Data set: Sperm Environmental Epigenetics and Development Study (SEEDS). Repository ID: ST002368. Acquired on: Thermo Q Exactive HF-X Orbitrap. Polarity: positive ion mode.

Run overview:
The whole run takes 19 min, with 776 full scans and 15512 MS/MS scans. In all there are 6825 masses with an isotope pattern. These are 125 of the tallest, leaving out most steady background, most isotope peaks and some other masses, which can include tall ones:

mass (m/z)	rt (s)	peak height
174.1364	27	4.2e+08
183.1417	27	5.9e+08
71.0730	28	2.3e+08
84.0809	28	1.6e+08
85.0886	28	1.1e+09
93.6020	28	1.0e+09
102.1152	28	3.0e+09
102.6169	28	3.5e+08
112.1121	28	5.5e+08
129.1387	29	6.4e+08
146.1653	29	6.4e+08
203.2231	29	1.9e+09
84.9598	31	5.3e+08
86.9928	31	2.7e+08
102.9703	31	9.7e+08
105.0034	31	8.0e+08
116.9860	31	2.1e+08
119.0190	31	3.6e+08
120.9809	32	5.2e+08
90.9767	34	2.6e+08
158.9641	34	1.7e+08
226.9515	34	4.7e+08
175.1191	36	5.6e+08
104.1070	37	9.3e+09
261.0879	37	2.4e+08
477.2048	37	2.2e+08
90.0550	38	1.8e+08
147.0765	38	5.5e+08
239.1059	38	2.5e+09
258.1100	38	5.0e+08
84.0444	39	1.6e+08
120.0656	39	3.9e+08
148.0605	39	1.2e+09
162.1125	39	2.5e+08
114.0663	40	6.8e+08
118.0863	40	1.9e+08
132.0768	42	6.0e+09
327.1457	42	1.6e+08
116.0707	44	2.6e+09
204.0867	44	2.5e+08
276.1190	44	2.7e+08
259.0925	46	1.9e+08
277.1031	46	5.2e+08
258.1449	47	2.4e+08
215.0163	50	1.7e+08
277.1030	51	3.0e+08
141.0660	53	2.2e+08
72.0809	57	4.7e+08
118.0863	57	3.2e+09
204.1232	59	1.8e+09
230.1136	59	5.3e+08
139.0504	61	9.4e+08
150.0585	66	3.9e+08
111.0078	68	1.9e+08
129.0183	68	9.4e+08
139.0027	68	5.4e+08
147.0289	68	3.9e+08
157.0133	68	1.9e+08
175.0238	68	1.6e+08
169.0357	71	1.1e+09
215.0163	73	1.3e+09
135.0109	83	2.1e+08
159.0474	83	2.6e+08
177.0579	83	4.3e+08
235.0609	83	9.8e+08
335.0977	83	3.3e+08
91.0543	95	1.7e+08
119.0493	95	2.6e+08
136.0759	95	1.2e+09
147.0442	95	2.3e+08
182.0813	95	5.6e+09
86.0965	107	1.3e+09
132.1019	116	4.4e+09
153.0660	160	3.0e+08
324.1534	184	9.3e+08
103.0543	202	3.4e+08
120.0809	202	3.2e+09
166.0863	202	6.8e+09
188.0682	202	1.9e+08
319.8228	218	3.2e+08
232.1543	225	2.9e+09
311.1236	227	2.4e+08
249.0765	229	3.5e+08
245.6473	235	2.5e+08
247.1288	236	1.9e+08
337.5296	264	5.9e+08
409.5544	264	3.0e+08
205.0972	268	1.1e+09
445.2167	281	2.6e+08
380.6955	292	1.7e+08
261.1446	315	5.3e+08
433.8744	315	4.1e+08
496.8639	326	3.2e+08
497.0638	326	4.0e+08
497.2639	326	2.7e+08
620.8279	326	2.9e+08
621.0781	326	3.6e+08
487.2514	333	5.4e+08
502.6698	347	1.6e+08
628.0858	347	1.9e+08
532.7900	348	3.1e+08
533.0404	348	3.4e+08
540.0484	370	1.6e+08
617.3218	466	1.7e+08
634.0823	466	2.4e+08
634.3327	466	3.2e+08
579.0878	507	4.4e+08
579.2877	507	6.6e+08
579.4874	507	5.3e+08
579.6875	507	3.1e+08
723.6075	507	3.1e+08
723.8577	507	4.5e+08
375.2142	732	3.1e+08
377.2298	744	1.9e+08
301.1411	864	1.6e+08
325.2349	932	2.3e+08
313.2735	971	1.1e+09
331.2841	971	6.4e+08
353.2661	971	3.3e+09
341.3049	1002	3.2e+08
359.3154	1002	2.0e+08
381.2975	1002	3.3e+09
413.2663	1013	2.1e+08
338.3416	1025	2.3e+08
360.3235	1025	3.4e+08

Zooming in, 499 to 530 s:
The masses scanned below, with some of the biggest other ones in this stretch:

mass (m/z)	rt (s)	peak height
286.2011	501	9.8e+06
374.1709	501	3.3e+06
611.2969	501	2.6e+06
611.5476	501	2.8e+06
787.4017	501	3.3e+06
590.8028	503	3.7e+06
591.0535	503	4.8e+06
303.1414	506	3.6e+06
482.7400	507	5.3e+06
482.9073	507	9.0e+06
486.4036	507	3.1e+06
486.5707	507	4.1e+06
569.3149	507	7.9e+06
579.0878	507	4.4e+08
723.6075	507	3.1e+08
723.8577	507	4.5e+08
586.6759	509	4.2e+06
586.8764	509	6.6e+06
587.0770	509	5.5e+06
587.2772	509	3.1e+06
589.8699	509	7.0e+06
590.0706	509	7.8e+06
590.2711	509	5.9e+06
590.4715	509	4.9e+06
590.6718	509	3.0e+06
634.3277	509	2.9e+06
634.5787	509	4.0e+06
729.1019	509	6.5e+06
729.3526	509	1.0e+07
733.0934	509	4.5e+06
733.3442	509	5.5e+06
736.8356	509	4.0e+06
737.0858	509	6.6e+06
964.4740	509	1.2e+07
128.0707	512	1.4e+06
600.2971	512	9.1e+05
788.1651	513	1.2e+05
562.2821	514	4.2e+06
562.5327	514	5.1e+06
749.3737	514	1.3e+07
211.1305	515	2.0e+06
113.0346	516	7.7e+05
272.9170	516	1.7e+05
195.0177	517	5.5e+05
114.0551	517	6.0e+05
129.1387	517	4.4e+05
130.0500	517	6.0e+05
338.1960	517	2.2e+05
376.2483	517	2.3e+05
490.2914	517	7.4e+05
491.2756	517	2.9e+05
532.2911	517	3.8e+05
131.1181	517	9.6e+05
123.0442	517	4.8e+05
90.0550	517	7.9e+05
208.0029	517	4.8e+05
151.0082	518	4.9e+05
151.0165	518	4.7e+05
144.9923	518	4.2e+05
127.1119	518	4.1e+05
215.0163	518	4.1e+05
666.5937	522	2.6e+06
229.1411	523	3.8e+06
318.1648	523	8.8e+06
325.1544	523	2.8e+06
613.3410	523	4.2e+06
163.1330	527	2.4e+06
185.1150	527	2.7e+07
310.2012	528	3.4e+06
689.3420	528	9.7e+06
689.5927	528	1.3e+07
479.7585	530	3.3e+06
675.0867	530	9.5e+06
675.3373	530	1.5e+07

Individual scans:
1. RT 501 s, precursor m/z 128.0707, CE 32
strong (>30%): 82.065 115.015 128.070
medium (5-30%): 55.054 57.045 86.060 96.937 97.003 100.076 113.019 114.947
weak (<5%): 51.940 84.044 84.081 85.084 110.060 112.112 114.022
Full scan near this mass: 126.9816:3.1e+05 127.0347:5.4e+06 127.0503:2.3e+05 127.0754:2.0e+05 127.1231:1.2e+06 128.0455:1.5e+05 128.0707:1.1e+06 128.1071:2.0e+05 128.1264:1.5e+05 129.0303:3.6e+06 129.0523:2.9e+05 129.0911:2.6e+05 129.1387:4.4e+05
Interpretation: Ion formula C6H10NO2+; adduct and structure open.

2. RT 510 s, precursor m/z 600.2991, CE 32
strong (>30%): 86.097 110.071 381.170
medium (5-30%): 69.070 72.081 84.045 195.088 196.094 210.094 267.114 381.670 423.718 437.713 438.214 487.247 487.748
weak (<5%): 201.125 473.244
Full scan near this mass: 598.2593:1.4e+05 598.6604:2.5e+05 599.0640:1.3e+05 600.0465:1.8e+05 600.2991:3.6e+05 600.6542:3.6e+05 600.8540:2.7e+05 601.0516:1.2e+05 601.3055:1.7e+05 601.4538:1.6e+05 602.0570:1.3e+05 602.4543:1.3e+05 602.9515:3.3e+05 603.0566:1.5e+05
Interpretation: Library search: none. No confident formula. Small ions: 110.071 C5H8N3+, 86.097 C5H12N+, 84.045 C4H6NO+, 72.081 C4H10N+, 69.070 C5H9+. Often a marker: 110.071 (histidine immonium), 86.097 (leucine or isoleucine immonium); isomers are possible. The spectrum may be mixed.

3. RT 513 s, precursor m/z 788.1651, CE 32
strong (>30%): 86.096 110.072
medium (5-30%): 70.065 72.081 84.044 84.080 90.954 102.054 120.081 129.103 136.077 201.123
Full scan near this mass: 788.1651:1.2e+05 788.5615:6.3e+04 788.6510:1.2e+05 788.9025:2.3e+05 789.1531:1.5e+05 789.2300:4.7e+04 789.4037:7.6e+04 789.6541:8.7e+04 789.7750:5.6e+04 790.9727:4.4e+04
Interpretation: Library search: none. No confident formula. Small ions: 129.103 C6H13N2O+, 120.081 C8H10N+, 110.072 C5H8N3+, 86.096 C5H12N+, 72.081 C4H10N+, 70.065 C4H8N+. Often a marker: 120.081 (phenylalanine immonium), 110.072 (histidine immonium), 86.096 (leucine or isoleucine immonium); isomers are possible. The spectrum may be mixed.

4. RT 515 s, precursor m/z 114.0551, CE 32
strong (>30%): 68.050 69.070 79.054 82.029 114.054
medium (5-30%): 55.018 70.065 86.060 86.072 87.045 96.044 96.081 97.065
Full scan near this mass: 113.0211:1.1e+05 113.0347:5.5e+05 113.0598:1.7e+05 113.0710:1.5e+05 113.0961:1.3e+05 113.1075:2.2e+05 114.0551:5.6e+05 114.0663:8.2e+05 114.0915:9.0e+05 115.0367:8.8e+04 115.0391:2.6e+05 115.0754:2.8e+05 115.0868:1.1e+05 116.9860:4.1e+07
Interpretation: C5H8NO2+; most likely C5H7NO2 as [M+H]+. No structure assigned. Estimated probability 0.97.
Fragment ions: 55.018: C3H3O+ (loss of C2H5NO); 68.050: C4H6N+ (loss of CH2O2); 70.065: C4H8N+ (loss of CO2); 82.029: C4H4NO+ (loss of CH4O); 86.060: C4H8NO+ (loss of CO); 87.045: C4H7O2+ (loss of HCN); 96.044: C5H6NO+ (loss of H2O); 114.054: precursor
Ranked candidates for C5H7NO2 [M+H]+: N-Methylsuccinimide, CN1C(=O)CCC1=O 0.12; none of these 0.88

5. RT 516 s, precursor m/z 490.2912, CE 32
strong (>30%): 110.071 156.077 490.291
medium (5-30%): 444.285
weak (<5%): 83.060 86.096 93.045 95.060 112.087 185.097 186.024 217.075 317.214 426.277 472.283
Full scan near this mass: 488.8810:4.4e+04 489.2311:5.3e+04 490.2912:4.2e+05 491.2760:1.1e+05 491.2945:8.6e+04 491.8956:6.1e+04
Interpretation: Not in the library, but it fragments like His-bMCA (CC(CCC(=O)NC(Cc1c[nH]cn1)C(=O)O)C1CCC2C3C(O)C(O)C4CC(O)CCC4(C)C3CCC12C) offset by -56.0626 = -C4H8. That gives C26H39N3O6 ([M+H]+). The scaffold is a hypothesis.
Fragment ions: 83.060: C4H7N2+; 93.045: C5H5N2+; 95.060: C5H7N2+; 110.071: C5H8N3+; 156.077: C6H10N3O2+; 444.285: C25H38N3O4+ (loss of CH2O2); 472.283: C26H38N3O5+ (loss of H2O); 490.291: precursor

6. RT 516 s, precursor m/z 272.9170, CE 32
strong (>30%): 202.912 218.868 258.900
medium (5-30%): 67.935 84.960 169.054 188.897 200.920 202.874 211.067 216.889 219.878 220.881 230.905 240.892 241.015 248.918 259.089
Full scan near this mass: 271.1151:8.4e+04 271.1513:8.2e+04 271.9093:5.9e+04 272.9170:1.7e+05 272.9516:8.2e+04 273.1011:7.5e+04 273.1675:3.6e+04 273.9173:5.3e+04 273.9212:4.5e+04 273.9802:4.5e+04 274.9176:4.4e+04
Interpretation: Likely inorganic or metal-containing ion. Estimated probability 0.80. The spectrum may be mixed.

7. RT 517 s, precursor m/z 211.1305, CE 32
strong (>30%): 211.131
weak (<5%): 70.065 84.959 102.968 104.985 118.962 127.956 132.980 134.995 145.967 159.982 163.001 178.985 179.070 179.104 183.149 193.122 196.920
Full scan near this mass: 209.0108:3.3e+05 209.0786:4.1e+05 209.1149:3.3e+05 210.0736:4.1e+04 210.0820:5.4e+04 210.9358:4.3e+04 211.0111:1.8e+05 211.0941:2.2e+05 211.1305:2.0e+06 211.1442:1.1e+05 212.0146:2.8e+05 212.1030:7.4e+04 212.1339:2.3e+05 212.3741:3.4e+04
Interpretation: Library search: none. No confident formula. Mass differences fit CH4O to 179.104.

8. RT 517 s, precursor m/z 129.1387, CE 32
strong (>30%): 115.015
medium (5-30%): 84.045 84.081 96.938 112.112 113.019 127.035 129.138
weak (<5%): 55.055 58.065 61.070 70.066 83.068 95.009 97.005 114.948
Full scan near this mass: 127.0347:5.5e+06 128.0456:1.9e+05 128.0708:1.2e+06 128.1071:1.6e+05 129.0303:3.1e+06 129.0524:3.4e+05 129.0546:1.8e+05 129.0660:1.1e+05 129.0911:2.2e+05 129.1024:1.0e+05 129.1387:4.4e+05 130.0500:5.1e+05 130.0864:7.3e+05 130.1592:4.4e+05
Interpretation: Ion formula C7H17N2+; adduct and structure open. May be an in-source fragment. Some main peaks are unassigned, so the spectrum may be mixed. The spectrum may be mixed.

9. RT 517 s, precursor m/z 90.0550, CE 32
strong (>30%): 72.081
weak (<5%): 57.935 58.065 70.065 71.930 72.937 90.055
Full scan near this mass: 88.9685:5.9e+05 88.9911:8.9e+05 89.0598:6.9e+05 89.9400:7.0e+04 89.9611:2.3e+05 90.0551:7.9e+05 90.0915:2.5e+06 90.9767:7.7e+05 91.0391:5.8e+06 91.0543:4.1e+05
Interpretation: Ion formula probably C3H8NO2+. Some main peaks are unassigned, so the spectrum may be mixed. The spectrum may be mixed.

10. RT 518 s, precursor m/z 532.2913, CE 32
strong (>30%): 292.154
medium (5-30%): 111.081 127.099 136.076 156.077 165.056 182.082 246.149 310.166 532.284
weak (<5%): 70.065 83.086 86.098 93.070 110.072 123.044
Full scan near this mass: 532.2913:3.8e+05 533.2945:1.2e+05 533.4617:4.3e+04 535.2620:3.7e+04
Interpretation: Ion formula probably C29H42NO8+. A better scan would help confirm this. Estimated probability 0.81.
Fragment ions: 111.081: C7H11O+; 136.076: C8H10NO+; 165.056: C9H9O3+; 182.082: C9H12NO3+; 246.149: C15H20NO2+; 292.154: C16H22NO4+; 310.166: C16H24NO5+

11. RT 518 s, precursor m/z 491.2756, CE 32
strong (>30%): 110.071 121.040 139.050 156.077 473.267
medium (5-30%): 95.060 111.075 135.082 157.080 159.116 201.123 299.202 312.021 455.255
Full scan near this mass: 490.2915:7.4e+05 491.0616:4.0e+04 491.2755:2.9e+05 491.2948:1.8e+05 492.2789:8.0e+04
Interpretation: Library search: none. No confident formula. Mass differences fit 2 H2O to 455.255. Small ions: 156.077 C6H10N3O2+, 139.050 C6H7N2O2+, 110.071 C5H8N3+. Often a marker: 110.071 (histidine immonium); isomers are possible.

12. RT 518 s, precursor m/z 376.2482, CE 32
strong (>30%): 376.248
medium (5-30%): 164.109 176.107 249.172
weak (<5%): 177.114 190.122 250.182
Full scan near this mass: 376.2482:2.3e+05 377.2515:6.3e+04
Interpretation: Ion formula probably C22H34NO4+.

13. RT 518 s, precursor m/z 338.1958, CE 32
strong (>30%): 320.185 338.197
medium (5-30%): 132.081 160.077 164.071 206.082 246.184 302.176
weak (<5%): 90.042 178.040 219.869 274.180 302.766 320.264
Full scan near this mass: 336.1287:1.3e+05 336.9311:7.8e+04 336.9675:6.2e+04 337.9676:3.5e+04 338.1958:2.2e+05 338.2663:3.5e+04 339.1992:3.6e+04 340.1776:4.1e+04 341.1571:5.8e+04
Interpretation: C18H28NO5+; most likely C18H27NO5 as [M+H]+. No structure assigned. Estimated probability 0.72.
Fragment ions: 132.081: C9H10N+; 160.077: C10H10NO+; 164.071: C9H10NO2+; 206.082: C11H12NO3+; 274.180: C17H24NO2+ (loss of CH2O2 + H2O); 302.176: C18H24NO3+ (loss of 2 H2O); 320.185: C18H26NO4+ (loss of H2O); 338.197: precursor

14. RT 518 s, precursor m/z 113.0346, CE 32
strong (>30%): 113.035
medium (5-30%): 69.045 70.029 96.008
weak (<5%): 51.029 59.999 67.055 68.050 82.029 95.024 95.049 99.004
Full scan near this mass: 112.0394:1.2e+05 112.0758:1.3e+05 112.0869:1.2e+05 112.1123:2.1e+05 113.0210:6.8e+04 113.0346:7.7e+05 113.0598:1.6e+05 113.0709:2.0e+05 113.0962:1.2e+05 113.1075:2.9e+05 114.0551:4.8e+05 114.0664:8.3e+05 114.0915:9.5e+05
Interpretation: Level 3: C4H4N2O2 | [M+H]+ | Uracil or isomer | O=c1cc[nH]c(=O)[nH]1.
Fragment ions: 69.045: C3H5N2+ (loss of CO2); 70.029: C3H4NO+ (loss of HNCO); 95.024: C4H3N2O+ (loss of H2O); 96.008: C4H2NO2+ (loss of NH3); 113.035: precursor

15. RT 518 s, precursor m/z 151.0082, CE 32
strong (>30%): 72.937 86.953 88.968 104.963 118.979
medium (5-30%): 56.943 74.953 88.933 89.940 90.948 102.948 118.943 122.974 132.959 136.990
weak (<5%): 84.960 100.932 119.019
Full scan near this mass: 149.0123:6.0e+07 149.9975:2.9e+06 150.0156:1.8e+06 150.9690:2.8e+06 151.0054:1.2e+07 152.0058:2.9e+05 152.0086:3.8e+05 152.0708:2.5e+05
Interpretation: Likely inorganic or metal-containing ion. Estimated probability 0.80.

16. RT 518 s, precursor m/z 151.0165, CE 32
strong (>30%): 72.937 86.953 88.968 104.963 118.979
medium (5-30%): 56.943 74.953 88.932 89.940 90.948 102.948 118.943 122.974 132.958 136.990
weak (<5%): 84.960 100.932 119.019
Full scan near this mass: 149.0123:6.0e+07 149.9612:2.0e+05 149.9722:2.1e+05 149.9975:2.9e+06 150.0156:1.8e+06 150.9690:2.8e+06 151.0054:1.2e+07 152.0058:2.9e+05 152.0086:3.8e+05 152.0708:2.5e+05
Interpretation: Likely inorganic or metal-containing ion. Estimated probability 0.80. The spectrum may be mixed.

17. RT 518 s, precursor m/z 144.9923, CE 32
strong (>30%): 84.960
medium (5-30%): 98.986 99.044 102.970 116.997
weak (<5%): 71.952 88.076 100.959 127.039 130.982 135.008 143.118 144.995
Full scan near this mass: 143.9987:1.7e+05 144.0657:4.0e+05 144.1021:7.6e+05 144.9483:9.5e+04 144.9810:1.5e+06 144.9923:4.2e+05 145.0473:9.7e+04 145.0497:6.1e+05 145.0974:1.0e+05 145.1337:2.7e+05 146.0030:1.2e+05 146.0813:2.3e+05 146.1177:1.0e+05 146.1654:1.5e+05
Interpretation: Likely inorganic or metal-containing ion. Estimated probability 0.80. The spectrum may be mixed.

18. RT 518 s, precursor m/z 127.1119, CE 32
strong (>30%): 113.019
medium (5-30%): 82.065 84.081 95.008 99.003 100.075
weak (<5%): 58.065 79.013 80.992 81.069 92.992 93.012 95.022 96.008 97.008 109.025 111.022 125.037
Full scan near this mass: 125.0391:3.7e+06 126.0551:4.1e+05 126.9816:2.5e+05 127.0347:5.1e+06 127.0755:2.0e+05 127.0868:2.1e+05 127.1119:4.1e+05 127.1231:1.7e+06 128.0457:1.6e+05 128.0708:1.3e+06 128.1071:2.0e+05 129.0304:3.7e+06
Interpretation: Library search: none. No confident formula. Small ions: 84.081 C5H10N+, 82.065 C5H8N+. Often a marker: 84.081 (lysine or pipecolate immonium); isomers are possible. The spectrum may be mixed.

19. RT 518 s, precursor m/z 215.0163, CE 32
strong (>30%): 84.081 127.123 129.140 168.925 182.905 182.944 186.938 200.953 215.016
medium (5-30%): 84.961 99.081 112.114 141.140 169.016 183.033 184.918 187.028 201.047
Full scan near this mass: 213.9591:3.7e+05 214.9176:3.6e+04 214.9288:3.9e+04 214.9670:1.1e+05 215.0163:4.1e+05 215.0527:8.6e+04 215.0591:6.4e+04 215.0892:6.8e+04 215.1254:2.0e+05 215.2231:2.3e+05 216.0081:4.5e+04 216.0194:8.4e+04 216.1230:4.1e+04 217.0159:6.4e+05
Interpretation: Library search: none. No confident formula. The spectrum may be mixed.

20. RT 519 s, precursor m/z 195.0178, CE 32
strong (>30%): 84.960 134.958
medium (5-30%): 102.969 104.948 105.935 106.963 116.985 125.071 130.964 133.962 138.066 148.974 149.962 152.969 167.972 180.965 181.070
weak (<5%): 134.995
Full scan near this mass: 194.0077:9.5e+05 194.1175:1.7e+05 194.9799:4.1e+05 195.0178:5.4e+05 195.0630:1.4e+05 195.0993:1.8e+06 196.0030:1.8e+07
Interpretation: Likely inorganic or metal-containing ion. Estimated probability 0.80. The spectrum may be mixed.

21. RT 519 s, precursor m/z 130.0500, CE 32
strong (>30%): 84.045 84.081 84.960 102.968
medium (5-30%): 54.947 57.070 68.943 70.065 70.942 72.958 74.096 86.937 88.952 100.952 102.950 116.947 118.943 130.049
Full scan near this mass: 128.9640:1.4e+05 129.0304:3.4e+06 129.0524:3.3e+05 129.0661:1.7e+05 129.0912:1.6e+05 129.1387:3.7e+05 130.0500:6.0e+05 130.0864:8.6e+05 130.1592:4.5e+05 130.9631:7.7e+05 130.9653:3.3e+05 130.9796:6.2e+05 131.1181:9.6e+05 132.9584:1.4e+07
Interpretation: C5H8NO3+; most likely C5H7NO3 as [M+H]+. No structure assigned. Some main peaks are unassigned, so the spectrum may be mixed. The spectrum may be mixed.

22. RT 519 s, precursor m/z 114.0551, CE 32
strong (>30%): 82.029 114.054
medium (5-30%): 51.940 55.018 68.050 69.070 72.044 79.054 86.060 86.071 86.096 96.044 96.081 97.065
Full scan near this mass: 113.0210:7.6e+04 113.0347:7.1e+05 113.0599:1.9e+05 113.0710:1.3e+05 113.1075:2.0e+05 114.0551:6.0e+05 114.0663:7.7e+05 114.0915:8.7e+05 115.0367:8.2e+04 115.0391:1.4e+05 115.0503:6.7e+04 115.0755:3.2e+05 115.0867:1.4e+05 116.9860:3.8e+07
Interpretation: C5H8NO2+; most likely C5H7NO2 as [M+H]+. No structure assigned. Estimated probability 0.97.
Fragment ions: 55.018: C3H3O+ (loss of C2H5NO); 68.050: C4H6N+ (loss of CH2O2); 72.044: C3H6NO+ (loss of C2H2O); 82.029: C4H4NO+ (loss of CH4O); 86.060: C4H8NO+ (loss of CO); 96.044: C5H6NO+ (loss of H2O)
Ranked candidates for C5H7NO2 [M+H]+: N-Methylsuccinimide, CN1C(=O)CCC1=O 0.12; none of these 0.88

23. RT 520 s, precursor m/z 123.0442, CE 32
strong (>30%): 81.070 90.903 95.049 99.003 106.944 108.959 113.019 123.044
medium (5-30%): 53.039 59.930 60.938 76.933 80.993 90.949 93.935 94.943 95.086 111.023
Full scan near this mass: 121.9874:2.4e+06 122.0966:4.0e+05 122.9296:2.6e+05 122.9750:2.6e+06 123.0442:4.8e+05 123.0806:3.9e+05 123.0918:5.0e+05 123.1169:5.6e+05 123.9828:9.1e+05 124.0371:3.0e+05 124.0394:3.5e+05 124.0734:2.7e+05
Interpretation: Ion formula probably C7H7O2+. May be an in-source fragment. Some main peaks are unassigned, so the spectrum may be mixed. The spectrum may be mixed.

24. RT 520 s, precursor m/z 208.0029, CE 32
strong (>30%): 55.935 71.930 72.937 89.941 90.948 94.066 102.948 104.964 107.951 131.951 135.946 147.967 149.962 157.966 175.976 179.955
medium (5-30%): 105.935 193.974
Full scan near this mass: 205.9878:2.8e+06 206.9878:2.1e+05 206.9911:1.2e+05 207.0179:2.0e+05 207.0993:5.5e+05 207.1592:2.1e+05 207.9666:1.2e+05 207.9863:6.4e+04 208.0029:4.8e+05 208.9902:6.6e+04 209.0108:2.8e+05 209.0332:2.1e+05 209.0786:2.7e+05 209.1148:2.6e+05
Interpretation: Likely inorganic or metal-containing ion. Estimated probability 0.80.

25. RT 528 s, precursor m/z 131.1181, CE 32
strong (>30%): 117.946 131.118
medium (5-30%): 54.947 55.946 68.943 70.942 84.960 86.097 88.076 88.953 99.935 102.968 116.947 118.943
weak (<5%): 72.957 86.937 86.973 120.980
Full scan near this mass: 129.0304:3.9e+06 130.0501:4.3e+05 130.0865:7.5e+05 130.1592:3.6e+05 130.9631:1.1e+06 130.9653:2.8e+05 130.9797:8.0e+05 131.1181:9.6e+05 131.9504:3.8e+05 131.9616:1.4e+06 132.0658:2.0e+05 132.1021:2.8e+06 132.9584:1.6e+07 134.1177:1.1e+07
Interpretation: Likely inorganic or metal-containing ion. Estimated probability 0.80. The spectrum may be mixed.

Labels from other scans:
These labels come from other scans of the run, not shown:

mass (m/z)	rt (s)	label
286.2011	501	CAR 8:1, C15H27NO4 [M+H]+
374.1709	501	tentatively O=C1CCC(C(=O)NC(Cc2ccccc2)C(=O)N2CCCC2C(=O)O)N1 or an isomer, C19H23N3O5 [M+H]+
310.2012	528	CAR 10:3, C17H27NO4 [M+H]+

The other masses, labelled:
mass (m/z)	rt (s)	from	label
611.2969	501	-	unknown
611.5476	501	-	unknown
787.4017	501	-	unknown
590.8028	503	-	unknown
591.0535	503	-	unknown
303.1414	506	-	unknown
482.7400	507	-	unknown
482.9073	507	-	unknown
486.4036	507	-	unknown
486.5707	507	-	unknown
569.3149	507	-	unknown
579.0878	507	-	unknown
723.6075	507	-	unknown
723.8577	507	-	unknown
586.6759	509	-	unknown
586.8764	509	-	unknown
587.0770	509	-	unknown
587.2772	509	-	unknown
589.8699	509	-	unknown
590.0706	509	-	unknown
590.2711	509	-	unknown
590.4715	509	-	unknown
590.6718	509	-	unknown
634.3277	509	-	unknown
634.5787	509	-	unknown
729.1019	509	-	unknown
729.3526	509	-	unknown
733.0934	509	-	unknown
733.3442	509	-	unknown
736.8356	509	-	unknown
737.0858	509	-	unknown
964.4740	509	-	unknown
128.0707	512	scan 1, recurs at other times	probably C6H10NO2+ (perhaps background, or a peak's tail)
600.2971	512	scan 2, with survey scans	probably an isotope peak of 599.6273
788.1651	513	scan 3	unknown
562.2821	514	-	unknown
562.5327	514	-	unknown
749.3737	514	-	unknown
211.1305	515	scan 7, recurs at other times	unknown (perhaps background, or a peak's tail)
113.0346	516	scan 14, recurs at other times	tentatively Uracil or an isomer, C4H4N2O2 [M+H]+ (perhaps background, or a peak's tail)
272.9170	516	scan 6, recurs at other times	probably an inorganic or metal-containing ion (perhaps background, or a peak's tail)
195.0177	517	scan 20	probably an inorganic or metal-containing ion
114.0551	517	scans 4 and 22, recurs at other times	probably C5H7NO2 [M+H]+ (perhaps background, or a peak's tail)
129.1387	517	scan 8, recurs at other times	probably C7H17N2+ (the spectrum may be mixed) (perhaps background, or a peak's tail)
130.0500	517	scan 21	probably C5H7NO3 [M+H]+ (the spectrum may be mixed)
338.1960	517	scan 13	probably C18H27NO5 [M+H]+
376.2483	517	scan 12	tentatively C22H34NO4+
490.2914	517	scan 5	probably C26H39N3O6 [M+H]+
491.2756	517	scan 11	unknown
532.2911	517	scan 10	tentatively C29H42NO8+
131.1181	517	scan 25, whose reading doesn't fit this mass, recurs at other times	unknown (perhaps background, or a peak's tail)
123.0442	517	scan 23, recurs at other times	tentatively C7H7O2+ (the spectrum may be mixed) (perhaps background, or a peak's tail)
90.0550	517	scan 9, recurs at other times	tentatively C3H8NO2+ (the spectrum may be mixed) (perhaps background, or a peak's tail)
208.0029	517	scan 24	probably an inorganic or metal-containing ion
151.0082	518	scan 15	probably an inorganic or metal-containing ion
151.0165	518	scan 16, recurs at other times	probably an inorganic or metal-containing ion (perhaps background, or a peak's tail)
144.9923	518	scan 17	probably an inorganic or metal-containing ion
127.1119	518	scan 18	unknown
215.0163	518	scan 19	unknown
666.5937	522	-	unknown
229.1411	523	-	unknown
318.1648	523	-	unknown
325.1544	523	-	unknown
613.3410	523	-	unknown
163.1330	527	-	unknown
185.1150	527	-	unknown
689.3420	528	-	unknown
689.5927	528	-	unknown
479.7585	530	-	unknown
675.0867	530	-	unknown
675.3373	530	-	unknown